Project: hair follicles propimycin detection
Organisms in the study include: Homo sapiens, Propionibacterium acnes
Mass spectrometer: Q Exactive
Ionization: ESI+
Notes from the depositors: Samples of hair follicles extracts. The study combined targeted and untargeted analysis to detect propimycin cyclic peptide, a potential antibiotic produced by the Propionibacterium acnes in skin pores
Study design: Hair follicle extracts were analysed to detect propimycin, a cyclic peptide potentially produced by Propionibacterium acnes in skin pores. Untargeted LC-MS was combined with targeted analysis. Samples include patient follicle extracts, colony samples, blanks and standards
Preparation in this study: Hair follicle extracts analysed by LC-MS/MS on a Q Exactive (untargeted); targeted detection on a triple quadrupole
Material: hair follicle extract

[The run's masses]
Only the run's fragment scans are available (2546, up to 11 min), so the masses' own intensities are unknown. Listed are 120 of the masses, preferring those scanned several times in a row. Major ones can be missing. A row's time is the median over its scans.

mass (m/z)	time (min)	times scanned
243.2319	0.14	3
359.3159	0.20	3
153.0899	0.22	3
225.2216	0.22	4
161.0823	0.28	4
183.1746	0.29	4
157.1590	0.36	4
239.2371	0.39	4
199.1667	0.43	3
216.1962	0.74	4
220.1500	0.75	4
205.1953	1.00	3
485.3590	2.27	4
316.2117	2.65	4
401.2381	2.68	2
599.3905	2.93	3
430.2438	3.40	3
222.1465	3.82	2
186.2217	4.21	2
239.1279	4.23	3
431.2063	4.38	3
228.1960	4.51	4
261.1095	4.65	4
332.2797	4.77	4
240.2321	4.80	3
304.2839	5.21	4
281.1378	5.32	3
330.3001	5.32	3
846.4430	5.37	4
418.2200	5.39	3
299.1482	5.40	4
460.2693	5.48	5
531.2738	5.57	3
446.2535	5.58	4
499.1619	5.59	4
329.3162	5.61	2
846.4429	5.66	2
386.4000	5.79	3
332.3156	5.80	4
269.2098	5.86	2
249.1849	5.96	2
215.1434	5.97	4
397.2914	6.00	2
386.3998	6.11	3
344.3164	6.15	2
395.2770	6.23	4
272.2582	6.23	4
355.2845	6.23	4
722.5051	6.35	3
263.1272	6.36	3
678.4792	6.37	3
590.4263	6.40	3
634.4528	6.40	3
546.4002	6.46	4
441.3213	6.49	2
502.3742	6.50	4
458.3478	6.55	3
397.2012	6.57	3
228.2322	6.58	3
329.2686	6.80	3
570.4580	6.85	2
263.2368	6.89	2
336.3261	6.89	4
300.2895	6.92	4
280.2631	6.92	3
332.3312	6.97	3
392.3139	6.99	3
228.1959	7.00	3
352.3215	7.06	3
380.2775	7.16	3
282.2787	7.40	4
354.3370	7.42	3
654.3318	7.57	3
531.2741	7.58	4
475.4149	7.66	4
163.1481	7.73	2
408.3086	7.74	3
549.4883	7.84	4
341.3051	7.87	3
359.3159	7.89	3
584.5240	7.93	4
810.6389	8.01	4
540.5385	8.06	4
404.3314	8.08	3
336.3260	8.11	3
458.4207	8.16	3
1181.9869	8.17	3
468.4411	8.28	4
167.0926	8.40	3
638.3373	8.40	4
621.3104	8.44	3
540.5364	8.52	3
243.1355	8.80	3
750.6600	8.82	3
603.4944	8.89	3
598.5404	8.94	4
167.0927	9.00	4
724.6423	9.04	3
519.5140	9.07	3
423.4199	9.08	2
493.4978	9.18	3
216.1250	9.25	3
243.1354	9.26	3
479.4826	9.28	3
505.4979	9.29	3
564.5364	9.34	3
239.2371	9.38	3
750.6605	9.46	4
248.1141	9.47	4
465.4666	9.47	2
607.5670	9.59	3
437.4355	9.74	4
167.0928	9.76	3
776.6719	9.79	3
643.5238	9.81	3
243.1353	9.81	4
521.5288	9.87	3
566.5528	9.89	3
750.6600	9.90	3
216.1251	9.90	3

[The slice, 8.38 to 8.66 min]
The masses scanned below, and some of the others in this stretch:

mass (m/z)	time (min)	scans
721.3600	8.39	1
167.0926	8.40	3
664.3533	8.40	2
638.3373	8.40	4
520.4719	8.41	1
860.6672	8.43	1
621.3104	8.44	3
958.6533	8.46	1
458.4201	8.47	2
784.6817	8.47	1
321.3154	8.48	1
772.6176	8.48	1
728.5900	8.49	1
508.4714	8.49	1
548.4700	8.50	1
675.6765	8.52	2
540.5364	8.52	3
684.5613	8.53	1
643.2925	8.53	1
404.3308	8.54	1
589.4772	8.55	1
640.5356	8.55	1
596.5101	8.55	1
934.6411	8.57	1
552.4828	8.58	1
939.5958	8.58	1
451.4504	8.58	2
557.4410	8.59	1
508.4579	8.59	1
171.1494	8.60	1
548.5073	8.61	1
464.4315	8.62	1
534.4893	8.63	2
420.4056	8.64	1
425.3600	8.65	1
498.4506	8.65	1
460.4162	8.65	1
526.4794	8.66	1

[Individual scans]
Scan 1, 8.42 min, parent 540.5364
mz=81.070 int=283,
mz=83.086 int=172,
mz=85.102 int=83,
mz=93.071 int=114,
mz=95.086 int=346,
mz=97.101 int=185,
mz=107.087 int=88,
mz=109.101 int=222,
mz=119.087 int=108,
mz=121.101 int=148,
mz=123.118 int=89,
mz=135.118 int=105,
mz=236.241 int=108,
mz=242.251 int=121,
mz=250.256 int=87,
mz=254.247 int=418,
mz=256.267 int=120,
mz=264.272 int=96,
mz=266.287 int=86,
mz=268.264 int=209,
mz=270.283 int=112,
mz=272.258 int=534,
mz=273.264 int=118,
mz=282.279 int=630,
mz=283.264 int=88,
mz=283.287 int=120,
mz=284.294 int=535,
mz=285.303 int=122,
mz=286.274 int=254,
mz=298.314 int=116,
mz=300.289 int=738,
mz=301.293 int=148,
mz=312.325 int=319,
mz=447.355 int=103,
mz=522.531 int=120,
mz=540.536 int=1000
Best ion formula, uncertain: C34H70NO3+.
Peak assignments: 540.536 precursor; 312.325 C20H42NO+; 300.289 C18H38NO2+; 286.274 C17H36NO2+; 284.294 C18H38NO+; 283.264 C18H35O2+; 282.279 C18H36NO+; 272.258 C16H34NO2+; 268.264 C17H34NO+; 254.247 C16H32NO+; 109.101 C8H13+; 97.101 C7H13+; 95.086 C7H11+; 93.071 C7H9+; 85.102 C6H13+; 83.086 C6H11+; 81.070 C6H9+

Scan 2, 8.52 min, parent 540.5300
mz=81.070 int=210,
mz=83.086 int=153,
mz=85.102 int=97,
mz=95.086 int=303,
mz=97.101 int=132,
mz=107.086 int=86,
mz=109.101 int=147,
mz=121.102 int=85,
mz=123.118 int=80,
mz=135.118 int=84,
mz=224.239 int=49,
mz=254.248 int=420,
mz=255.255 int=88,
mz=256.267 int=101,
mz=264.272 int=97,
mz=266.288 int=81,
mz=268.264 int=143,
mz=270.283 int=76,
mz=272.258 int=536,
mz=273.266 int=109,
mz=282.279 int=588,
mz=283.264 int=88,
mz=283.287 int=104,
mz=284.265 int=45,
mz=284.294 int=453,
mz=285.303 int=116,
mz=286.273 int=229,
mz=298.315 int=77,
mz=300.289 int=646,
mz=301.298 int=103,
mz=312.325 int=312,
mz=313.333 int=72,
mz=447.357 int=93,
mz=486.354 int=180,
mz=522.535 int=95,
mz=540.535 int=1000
Low-mass fragments fit 109.101 C8H13+, 107.086 C8H11+, 97.101 C7H13+, 95.086 C7H11+, 83.086 C6H11+, 81.070 C6H9+.

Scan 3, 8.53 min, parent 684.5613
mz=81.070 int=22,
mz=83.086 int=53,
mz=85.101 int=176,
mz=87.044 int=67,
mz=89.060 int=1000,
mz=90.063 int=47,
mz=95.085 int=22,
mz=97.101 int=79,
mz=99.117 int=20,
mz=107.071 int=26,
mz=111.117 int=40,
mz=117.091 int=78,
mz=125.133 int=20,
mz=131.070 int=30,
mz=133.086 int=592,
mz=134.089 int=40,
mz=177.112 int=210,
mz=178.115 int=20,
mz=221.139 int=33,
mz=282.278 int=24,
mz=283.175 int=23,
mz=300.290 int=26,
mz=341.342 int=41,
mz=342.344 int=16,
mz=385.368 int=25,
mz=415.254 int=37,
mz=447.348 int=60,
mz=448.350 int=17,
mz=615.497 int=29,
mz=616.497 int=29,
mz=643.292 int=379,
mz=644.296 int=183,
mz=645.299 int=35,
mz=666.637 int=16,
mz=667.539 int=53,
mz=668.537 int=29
Tentatively CCCCCCCCCCCCCCCCCCOCCOCCOCCOCCOCCOCCOCCOCCOCCO or a related isomer (C36H74O10, [M+NH4]+). Likely class: Organooxygen compounds.
Peak assignments: 667.539 C36H75O10+ (loss of NH3); 341.342 C22H45O2+; 117.091 C6H13O2+; 111.117 C8H15+; 97.101 C7H13+; 87.044 C4H7O2+; 85.101 C6H13+; 83.086 C6H11+

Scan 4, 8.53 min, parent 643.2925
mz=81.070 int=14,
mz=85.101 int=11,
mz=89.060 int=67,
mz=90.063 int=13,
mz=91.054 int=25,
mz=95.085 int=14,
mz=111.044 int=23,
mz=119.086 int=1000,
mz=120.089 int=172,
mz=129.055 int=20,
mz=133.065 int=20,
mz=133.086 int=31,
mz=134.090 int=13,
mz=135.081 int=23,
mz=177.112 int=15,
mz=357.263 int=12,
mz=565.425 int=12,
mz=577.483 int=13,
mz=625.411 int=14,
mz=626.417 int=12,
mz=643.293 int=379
[M+Na]+ of C33H50O7P2; best candidate, uncertain: CC(C)(C)c1ccc(OP2OCC3(CO2)COP(=O)(Oc2ccc(C(C)(C)C)cc2C(C)(C)C)OC3)c(C(C)(C)C)c1. This ion alone may not settle the call.
Peak assignments: 643.293 precursor; 119.086 C9H11+

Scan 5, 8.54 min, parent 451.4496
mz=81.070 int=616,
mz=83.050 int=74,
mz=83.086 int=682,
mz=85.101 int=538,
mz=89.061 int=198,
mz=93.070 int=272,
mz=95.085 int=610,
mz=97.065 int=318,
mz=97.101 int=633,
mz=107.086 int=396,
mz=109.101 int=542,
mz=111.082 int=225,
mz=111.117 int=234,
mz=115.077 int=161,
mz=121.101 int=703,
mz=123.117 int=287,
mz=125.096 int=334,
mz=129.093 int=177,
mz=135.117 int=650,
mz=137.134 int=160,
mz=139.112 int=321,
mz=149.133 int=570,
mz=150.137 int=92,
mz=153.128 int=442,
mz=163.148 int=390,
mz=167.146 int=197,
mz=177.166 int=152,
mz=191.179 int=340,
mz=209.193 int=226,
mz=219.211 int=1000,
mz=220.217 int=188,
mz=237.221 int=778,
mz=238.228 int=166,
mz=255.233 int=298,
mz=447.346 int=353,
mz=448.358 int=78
Best ion formula, uncertain: C30H59O2+.
Peak assignments: 255.233 C16H31O2+ (loss of C14H28); 237.221 C16H29O+; 219.211 C16H27+; 191.179 C14H23+; 163.148 C12H19+; 153.128 C10H17O+; 149.133 C11H17+; 139.112 C9H15O+; 125.096 C8H13O+; 111.117 C8H15+; 109.101 C8H13+; 107.086 C8H11+; 97.101 C7H13+; 97.065 C6H9O+; 95.085 C7H11+; 93.070 C7H9+; 85.101 C6H13+; 83.086 C6H11+; 83.050 C5H7O+; 81.070 C6H9+

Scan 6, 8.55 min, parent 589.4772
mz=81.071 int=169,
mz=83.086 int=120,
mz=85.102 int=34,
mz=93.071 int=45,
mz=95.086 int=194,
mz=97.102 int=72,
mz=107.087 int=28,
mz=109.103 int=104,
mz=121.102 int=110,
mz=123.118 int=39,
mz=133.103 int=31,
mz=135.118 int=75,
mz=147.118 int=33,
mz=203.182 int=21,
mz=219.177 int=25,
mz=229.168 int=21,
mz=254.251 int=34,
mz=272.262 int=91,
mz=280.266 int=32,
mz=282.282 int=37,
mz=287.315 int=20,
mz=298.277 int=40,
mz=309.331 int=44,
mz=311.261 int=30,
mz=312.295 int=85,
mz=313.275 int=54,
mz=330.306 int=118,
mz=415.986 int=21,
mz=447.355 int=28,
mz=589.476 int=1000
Low-mass fragments fit 147.118 C11H15+, 97.102 C7H13+, 95.086 C7H11+, 93.071 C7H9+, 85.102 C6H13+, 83.086 C6H11+, 81.071 C6H9+.

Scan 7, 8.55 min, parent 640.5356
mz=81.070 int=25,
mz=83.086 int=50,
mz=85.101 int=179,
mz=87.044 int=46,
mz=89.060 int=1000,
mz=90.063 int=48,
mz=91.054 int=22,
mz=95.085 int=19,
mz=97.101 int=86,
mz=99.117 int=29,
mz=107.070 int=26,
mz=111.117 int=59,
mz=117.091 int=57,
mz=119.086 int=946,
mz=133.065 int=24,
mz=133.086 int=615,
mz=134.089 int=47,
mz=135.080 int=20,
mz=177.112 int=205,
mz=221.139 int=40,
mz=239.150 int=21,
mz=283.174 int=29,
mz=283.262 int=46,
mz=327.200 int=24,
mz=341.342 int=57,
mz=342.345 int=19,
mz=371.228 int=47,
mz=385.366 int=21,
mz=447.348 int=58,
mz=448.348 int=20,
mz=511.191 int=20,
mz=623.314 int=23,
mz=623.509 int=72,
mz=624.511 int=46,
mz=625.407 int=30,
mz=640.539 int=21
Tentatively CCCCCCCCCCCCCCCCCCOCCOCCOCCOCCOCCOCCOCCOCCO or a related isomer (C34H70O9, [M+NH4]+). Likely class: Organooxygen compounds.
Peak assignments: 640.539 precursor; 623.509 C34H71O9+ (loss of NH3); 371.228 C16H35O9+; 341.342 C22H45O2+; 283.262 C18H35O2+; 119.086 C9H11+; 117.091 C6H13O2+; 111.117 C8H15+; 97.101 C7H13+; 87.044 C4H7O2+; 85.101 C6H13+; 83.086 C6H11+

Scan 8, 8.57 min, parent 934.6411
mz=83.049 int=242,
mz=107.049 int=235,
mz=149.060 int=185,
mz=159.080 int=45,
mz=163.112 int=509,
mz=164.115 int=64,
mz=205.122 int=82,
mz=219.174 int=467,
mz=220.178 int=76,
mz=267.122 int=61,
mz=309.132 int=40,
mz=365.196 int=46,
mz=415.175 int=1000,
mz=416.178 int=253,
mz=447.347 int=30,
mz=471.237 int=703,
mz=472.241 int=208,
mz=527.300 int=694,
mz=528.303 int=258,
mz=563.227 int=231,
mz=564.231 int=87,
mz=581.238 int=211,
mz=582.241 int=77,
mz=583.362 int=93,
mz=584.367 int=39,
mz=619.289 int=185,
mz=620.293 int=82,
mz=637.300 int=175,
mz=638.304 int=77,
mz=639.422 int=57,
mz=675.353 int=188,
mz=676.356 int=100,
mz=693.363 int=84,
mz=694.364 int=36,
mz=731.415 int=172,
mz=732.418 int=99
Likely CC(C)(C)c1cc(CCC(=O)OCC(CO)(COC(=O)CCc2cc(C(C)(C)C)c(O)c(C(C)(C)C)c2)COC(=O)CCc2cc(C(C)(C)C)c(O)c(C(C)(C)C)c2)cc(C(C)(C)C)c1O (C56H84O10, [M+NH4]+).
Peak assignments: 693.363 C40H53O10+; 639.422 C39H59O7+; 637.300 C36H45O10+; 583.362 C35H51O7+; 581.238 C32H37O10+; 527.300 C31H43O7+; 471.237 C27H35O7+; 415.175 C23H27O7+; 365.196 C20H29O6+; 309.132 C16H21O6+; 267.122 C14H19O5+; 219.174 C15H23O+; 205.122 C13H17O2+; 163.112 C11H15O+; 159.080 C11H11O+; 149.060 C9H9O2+; 107.049 C7H7O+ hydroxybenzyl; 83.049 C5H7O+
Structure candidates for C56H84O10 [M+NH4]+, most likely first: CC(C)(C)c1cc(CCC(=O)OCC(CO)(COC(=O)CCc2cc(C(C)(C)C)c(O)c(C(C)(C)C)c2)COC(=O)CCc2cc(C(C)(C)C)c(O)c(C(C)(C)C)c2)cc(C(C)(C)C)c1O 0.75; none of these 0.25

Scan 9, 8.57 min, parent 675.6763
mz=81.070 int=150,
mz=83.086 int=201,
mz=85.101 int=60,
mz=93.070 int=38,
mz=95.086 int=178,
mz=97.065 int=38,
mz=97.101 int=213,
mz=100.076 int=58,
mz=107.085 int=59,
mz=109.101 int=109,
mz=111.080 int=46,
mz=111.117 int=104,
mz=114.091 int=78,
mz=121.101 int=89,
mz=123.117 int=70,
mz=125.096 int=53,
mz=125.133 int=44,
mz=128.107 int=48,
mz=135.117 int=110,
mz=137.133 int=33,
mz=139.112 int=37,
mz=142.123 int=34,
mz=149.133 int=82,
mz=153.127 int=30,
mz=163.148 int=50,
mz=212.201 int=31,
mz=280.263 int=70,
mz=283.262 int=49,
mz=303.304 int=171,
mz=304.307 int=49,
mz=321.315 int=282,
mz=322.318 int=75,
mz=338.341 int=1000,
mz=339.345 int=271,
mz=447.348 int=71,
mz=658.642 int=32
Tentatively the lipid FA 22:1 amide (C22H43NO, [2M+H]+). This ion alone may not settle the call.
Peak assignments: 338.341 C22H44NO+; 321.315 C22H41O+; 303.304 C22H39+; 283.262 C18H35O2+; 280.263 C18H34NO+; 163.148 C12H19+; 149.133 C11H17+; 128.107 C7H14NO+; 125.133 C9H17+; 125.096 C8H13O+; 114.091 C6H12NO+; 111.117 C8H15+; 111.080 C7H11O+; 109.101 C8H13+; 107.085 C8H11+; 100.076 C5H10NO+; 97.101 C7H13+; 95.086 C7H11+; 85.101 C6H13+; 83.086 C6H11+; 81.070 C6H9+

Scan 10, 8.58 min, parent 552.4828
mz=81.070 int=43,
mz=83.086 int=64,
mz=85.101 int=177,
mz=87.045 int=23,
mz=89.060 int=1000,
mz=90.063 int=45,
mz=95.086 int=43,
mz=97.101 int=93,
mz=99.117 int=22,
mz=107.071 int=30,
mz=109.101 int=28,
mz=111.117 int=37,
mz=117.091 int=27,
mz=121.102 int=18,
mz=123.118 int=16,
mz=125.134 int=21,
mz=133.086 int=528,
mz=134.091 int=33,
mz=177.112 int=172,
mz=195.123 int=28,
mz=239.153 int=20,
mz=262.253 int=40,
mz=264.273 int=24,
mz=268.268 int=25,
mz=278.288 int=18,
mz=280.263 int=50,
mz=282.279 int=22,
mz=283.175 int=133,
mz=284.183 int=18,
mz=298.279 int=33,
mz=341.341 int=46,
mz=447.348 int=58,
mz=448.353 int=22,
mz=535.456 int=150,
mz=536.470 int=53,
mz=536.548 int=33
Tentatively CCCCCCCCCCCCCCCCCCOCCOCCOCCOCCOCCOCCO or a related isomer (C30H62O7, [M+NH4]+). Likely class: Organooxygen compounds.
Peak assignments: 535.456 C30H63O7+ (loss of NH3); 283.175 C12H27O7+; 280.263 C18H34NO+; 262.253 C18H32N+; 97.101 C7H13+; 95.086 C7H11+; 85.101 C6H13+; 83.086 C6H11+; 81.070 C6H9+

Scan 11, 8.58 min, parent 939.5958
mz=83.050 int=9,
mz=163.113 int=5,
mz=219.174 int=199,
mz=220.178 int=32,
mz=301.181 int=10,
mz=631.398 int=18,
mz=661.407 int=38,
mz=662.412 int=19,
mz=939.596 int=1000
Elutes with scan 8, and together they fit one molecule, C56H84O10, as [M+NH4]+ there and [M+Na]+ here. [M+Na]+ of C56H84O10; best candidate, uncertain: CC(C)(C)c1cc(CCC(=O)OCC(CO)(COC(=O)CCc2cc(C(C)(C)C)c(O)c(C(C)(C)C)c2)COC(=O)CCc2cc(C(C)(C)C)c(O)c(C(C)(C)C)c2)cc(C(C)(C)C)c1O.
Peak assignments: 939.596 precursor; 301.181 C19H25O3+; 219.174 C15H23O+; 83.050 C5H7O+
Structure candidates for C56H84O10 [M+Na]+, most likely first: CC(C)(C)c1cc(CCC(=O)OCC(CO)(COC(=O)CCc2cc(C(C)(C)C)c(O)c(C(C)(C)C)c2)COC(=O)CCc2cc(C(C)(C)C)c(O)c(C(C)(C)C)c2)cc(C(C)(C)C)c1O 0.68; none of these 0.32

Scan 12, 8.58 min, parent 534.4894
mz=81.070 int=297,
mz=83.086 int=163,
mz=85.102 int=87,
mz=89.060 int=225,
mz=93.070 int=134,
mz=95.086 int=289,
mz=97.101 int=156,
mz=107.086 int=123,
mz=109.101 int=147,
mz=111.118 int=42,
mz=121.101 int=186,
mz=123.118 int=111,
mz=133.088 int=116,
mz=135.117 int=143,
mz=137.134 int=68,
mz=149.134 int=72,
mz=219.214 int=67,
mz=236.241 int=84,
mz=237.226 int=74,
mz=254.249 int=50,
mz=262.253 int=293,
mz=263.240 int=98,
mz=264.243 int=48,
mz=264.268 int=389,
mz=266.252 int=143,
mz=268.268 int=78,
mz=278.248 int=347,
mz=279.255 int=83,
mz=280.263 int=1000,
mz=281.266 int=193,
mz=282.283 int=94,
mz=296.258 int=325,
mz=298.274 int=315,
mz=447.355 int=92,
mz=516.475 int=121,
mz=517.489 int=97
Composition C34H64NO3+; not identified further. A better scan would help confirm this.
Peak assignments: 516.475 C34H62NO2+ (loss of H2O); 298.274 C18H36NO2+; 296.258 C18H34NO2+; 280.263 C18H34NO+; 278.248 C18H32NO+; 264.268 C18H34N+; 262.253 C18H32N+; 109.101 C8H13+; 107.086 C8H11+; 97.101 C7H13+; 95.086 C7H11+; 93.070 C7H9+; 85.102 C6H13+; 83.086 C6H11+; 81.070 C6H9+

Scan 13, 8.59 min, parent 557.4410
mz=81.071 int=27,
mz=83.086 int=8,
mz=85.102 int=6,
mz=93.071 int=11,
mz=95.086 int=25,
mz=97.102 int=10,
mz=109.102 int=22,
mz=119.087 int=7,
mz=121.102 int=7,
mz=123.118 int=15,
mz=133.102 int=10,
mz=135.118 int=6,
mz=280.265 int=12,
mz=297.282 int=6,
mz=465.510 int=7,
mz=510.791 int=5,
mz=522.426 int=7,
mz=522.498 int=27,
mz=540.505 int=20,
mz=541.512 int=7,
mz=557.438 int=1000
Best ion formula, uncertain: C30H62NaO7+. This ion alone may not settle the call.

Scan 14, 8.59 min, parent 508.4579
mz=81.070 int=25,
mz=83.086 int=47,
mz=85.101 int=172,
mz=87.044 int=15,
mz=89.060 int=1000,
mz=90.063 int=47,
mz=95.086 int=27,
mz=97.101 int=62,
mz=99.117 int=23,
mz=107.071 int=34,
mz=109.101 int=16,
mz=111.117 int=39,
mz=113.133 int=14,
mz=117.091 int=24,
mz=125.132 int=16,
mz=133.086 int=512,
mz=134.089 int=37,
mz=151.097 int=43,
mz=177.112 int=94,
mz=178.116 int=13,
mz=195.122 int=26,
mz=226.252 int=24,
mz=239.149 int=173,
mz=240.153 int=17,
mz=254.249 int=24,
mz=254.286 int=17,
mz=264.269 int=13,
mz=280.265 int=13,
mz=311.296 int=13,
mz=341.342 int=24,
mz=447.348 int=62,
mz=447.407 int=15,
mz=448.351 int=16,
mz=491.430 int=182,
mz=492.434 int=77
Tentatively 2-[2-[2-[2-(2-octadecoxyethoxy)ethoxy]ethoxy]ethoxy]ethanol, CCCCCCCCCCCCCCCCCCOCCOCCOCCOCCOCCO or a related isomer (C28H58O6, [M+NH4]+). Likely class: Organooxygen compounds.
Peak assignments: 491.430 C28H59O6+ (loss of NH3); 239.149 C10H23O6+; 151.097 C6H15O4+; 97.101 C7H13+; 85.101 C6H13+; 83.086 C6H11+

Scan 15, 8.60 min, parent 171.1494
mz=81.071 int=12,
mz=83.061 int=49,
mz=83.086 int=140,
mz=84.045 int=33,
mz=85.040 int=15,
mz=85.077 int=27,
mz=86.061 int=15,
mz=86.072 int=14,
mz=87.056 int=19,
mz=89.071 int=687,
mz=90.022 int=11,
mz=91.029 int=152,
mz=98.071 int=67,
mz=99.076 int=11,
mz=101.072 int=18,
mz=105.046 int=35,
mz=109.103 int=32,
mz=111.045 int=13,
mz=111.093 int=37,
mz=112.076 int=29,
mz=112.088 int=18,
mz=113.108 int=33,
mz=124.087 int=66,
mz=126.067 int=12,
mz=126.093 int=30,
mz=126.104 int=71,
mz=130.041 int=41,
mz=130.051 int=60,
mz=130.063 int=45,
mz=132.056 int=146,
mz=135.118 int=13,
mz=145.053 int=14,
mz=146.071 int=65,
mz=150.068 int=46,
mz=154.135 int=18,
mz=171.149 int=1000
Best ion formula, uncertain: C9H19N2O+.
Peak assignments: 171.149 precursor; 112.076 C6H10NO+ (loss of C3H9N); 89.071 C3H9N2O+ (loss of C6H10); 84.045 C4H6NO+ (loss of C5H13N); 83.086 C6H11+ (loss of C3H8N2O); 83.061 C4H7N2+ (loss of C5H12O)

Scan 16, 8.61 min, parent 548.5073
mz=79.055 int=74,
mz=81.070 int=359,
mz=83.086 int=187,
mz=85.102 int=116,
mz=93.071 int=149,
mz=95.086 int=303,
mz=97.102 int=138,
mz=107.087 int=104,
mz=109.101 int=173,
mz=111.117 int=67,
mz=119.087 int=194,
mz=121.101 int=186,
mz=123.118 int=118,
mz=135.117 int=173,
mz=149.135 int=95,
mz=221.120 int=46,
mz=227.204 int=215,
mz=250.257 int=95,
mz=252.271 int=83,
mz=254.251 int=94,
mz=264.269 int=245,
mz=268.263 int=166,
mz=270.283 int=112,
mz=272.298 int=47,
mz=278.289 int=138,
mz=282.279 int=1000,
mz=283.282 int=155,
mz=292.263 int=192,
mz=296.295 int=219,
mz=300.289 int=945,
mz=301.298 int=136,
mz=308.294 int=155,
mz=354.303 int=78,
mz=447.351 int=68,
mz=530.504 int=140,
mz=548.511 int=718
Low-mass fragments fit 111.117 C8H15+, 109.101 C8H13+, 97.102 C7H13+, 95.086 C7H11+, 85.102 C6H13+, 81.070 C6H9+, 79.055 C6H7+.

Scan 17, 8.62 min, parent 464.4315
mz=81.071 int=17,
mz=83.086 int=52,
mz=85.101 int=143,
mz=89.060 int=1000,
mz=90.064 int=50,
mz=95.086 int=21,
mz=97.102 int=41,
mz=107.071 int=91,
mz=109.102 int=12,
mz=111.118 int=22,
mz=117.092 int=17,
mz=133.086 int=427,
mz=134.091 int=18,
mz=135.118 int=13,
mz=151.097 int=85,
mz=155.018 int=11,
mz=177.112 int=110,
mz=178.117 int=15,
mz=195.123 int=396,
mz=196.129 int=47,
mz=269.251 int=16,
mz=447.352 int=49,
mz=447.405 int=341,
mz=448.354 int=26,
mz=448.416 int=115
Tentatively 2-[2-[2-(2-octadecoxyethoxy)ethoxy]ethoxy]ethanol, CCCCCCCCCCCCCCCCCCOCCOCCOCCOCCO or a related isomer (C26H54O5, [M+NH4]+). Likely class: Organooxygen compounds.
Peak assignments: 447.405 C26H55O5+ (loss of NH3); 195.123 C8H19O5+; 151.097 C6H15O4+; 107.071 C4H11O3+; 97.102 C7H13+; 85.101 C6H13+; 83.086 C6H11+

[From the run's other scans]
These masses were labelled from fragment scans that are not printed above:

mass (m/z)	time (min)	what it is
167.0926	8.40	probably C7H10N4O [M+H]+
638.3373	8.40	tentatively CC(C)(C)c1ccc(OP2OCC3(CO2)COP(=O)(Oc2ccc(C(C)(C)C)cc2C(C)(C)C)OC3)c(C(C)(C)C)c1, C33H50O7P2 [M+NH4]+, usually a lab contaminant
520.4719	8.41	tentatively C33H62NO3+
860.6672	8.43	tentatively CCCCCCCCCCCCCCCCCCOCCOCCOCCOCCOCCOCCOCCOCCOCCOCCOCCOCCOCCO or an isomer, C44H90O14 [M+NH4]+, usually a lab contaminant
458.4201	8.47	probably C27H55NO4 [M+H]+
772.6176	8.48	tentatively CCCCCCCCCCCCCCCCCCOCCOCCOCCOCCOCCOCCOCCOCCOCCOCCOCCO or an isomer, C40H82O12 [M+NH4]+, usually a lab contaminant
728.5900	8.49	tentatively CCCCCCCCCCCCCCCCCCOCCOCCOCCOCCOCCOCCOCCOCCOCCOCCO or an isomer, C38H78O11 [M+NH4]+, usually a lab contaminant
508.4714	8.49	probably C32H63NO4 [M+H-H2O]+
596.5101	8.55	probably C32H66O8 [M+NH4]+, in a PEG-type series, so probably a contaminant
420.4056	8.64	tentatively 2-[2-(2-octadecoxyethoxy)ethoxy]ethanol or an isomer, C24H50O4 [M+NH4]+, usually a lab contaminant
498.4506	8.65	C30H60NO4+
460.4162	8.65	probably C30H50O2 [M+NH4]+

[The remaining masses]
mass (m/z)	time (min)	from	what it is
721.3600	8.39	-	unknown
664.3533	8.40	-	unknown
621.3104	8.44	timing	probably [M+H]+ of the molecule that gives 638.3373 (C33H50O7P2), usually a lab contaminant
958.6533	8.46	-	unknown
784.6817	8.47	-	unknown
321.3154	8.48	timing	probably [M+H-NH3]+ of the molecule that gives 675.6765 (tentatively FA 22:1 amide), usually a lab contaminant
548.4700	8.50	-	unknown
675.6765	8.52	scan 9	tentatively FA 22:1 amide, C22H43NO [2M+H]+, usually a lab contaminant
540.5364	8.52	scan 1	tentatively C34H70NO3+
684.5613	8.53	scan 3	tentatively CCCCCCCCCCCCCCCCCCOCCOCCOCCOCCOCCOCCOCCOCCOCCO or an isomer, C36H74O10 [M+NH4]+, usually a lab contaminant
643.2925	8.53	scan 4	tentatively CC(C)(C)c1ccc(OP2OCC3(CO2)COP(=O)(Oc2ccc(C(C)(C)C)cc2C(C)(C)C)OC3)c(C(C)(C)C)c1, C33H50O7P2 [M+Na]+, usually a lab contaminant
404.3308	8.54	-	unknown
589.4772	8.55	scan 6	unknown
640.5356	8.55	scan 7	tentatively CCCCCCCCCCCCCCCCCCOCCOCCOCCOCCOCCOCCOCCOCCO or an isomer, C34H70O9 [M+NH4]+, usually a lab contaminant
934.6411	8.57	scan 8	likely CC(C)(C)c1cc(CCC(=O)OCC(CO)(COC(=O)CCc2cc(C(C)(C)C)c(O)c(C(C)(C)C)c2)COC(=O)CCc2cc(C(C)(C)C)c(O)c(C(C)(C)C)c2)cc(C(C)(C)C)c1O, C56H84O10 [M+NH4]+, usually a lab contaminant
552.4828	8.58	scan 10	tentatively CCCCCCCCCCCCCCCCCCOCCOCCOCCOCCOCCOCCO or an isomer, C30H62O7 [M+NH4]+, usually a lab contaminant
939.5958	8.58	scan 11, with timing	probably [M+Na]+ of the molecule that gives 934.6411 (C56H84O10), usually a lab contaminant
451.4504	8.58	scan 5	tentatively C30H59O2+
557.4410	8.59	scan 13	tentatively C30H62NaO7+
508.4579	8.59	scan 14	tentatively 2-[2-[2-[2-(2-octadecoxyethoxy)ethoxy]ethoxy]ethoxy]ethanol or an isomer, C28H58O6 [M+NH4]+, usually a lab contaminant
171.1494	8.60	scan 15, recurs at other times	tentatively C9H19N2O+ (perhaps background, or a peak's tail)
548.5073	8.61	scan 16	unknown
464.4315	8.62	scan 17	tentatively 2-[2-[2-(2-octadecoxyethoxy)ethoxy]ethoxy]ethanol or an isomer, C26H54O5 [M+NH4]+, usually a lab contaminant
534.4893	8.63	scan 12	probably C34H64NO3+
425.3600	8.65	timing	probably [M+Na]+ of the molecule that gives 420.4056 (tentatively 2-[2-(2-octadecoxyethoxy)ethoxy]ethanol or an isomer), usually a lab contaminant
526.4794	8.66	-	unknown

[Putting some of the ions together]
- At 8.40 min, 2 masses probably come from one molecule, tentatively CC(C)(C)c1ccc(OP2OCC3(CO2)COP(=O)(Oc2ccc(C(C)(C)C)cc2C(C)(C)C)OC3)c(C(C)(C)C)c1 (C33H50O7P2), usually a lab contaminant: 638.3373 [M+NH4]+ and 621.3104 [M+H]+.
- At 8.52 min, 2 masses probably come from one molecule, tentatively FA 22:1 amide (C22H43NO), usually a lab contaminant: 675.6765 [2M+H]+ and 321.3154 [M+H-NH3]+.
- At 8.57 min, 2 masses probably come from one molecule, likely CC(C)(C)c1cc(CCC(=O)OCC(CO)(COC(=O)CCc2cc(C(C)(C)C)c(O)c(C(C)(C)C)c2)COC(=O)CCc2cc(C(C)(C)C)c(O)c(C(C)(C)C)c2)cc(C(C)(C)C)c1O (C56H84O10), usually a lab contaminant: 934.6411 [M+NH4]+ and 939.5958 [M+Na]+.
- At 8.64 min, 2 masses probably come from one molecule, tentatively 2-[2-(2-octadecoxyethoxy)ethoxy]ethanol or an isomer (C24H50O4), usually a lab contaminant: 420.4056 [M+NH4]+ and 425.3600 [M+Na]+.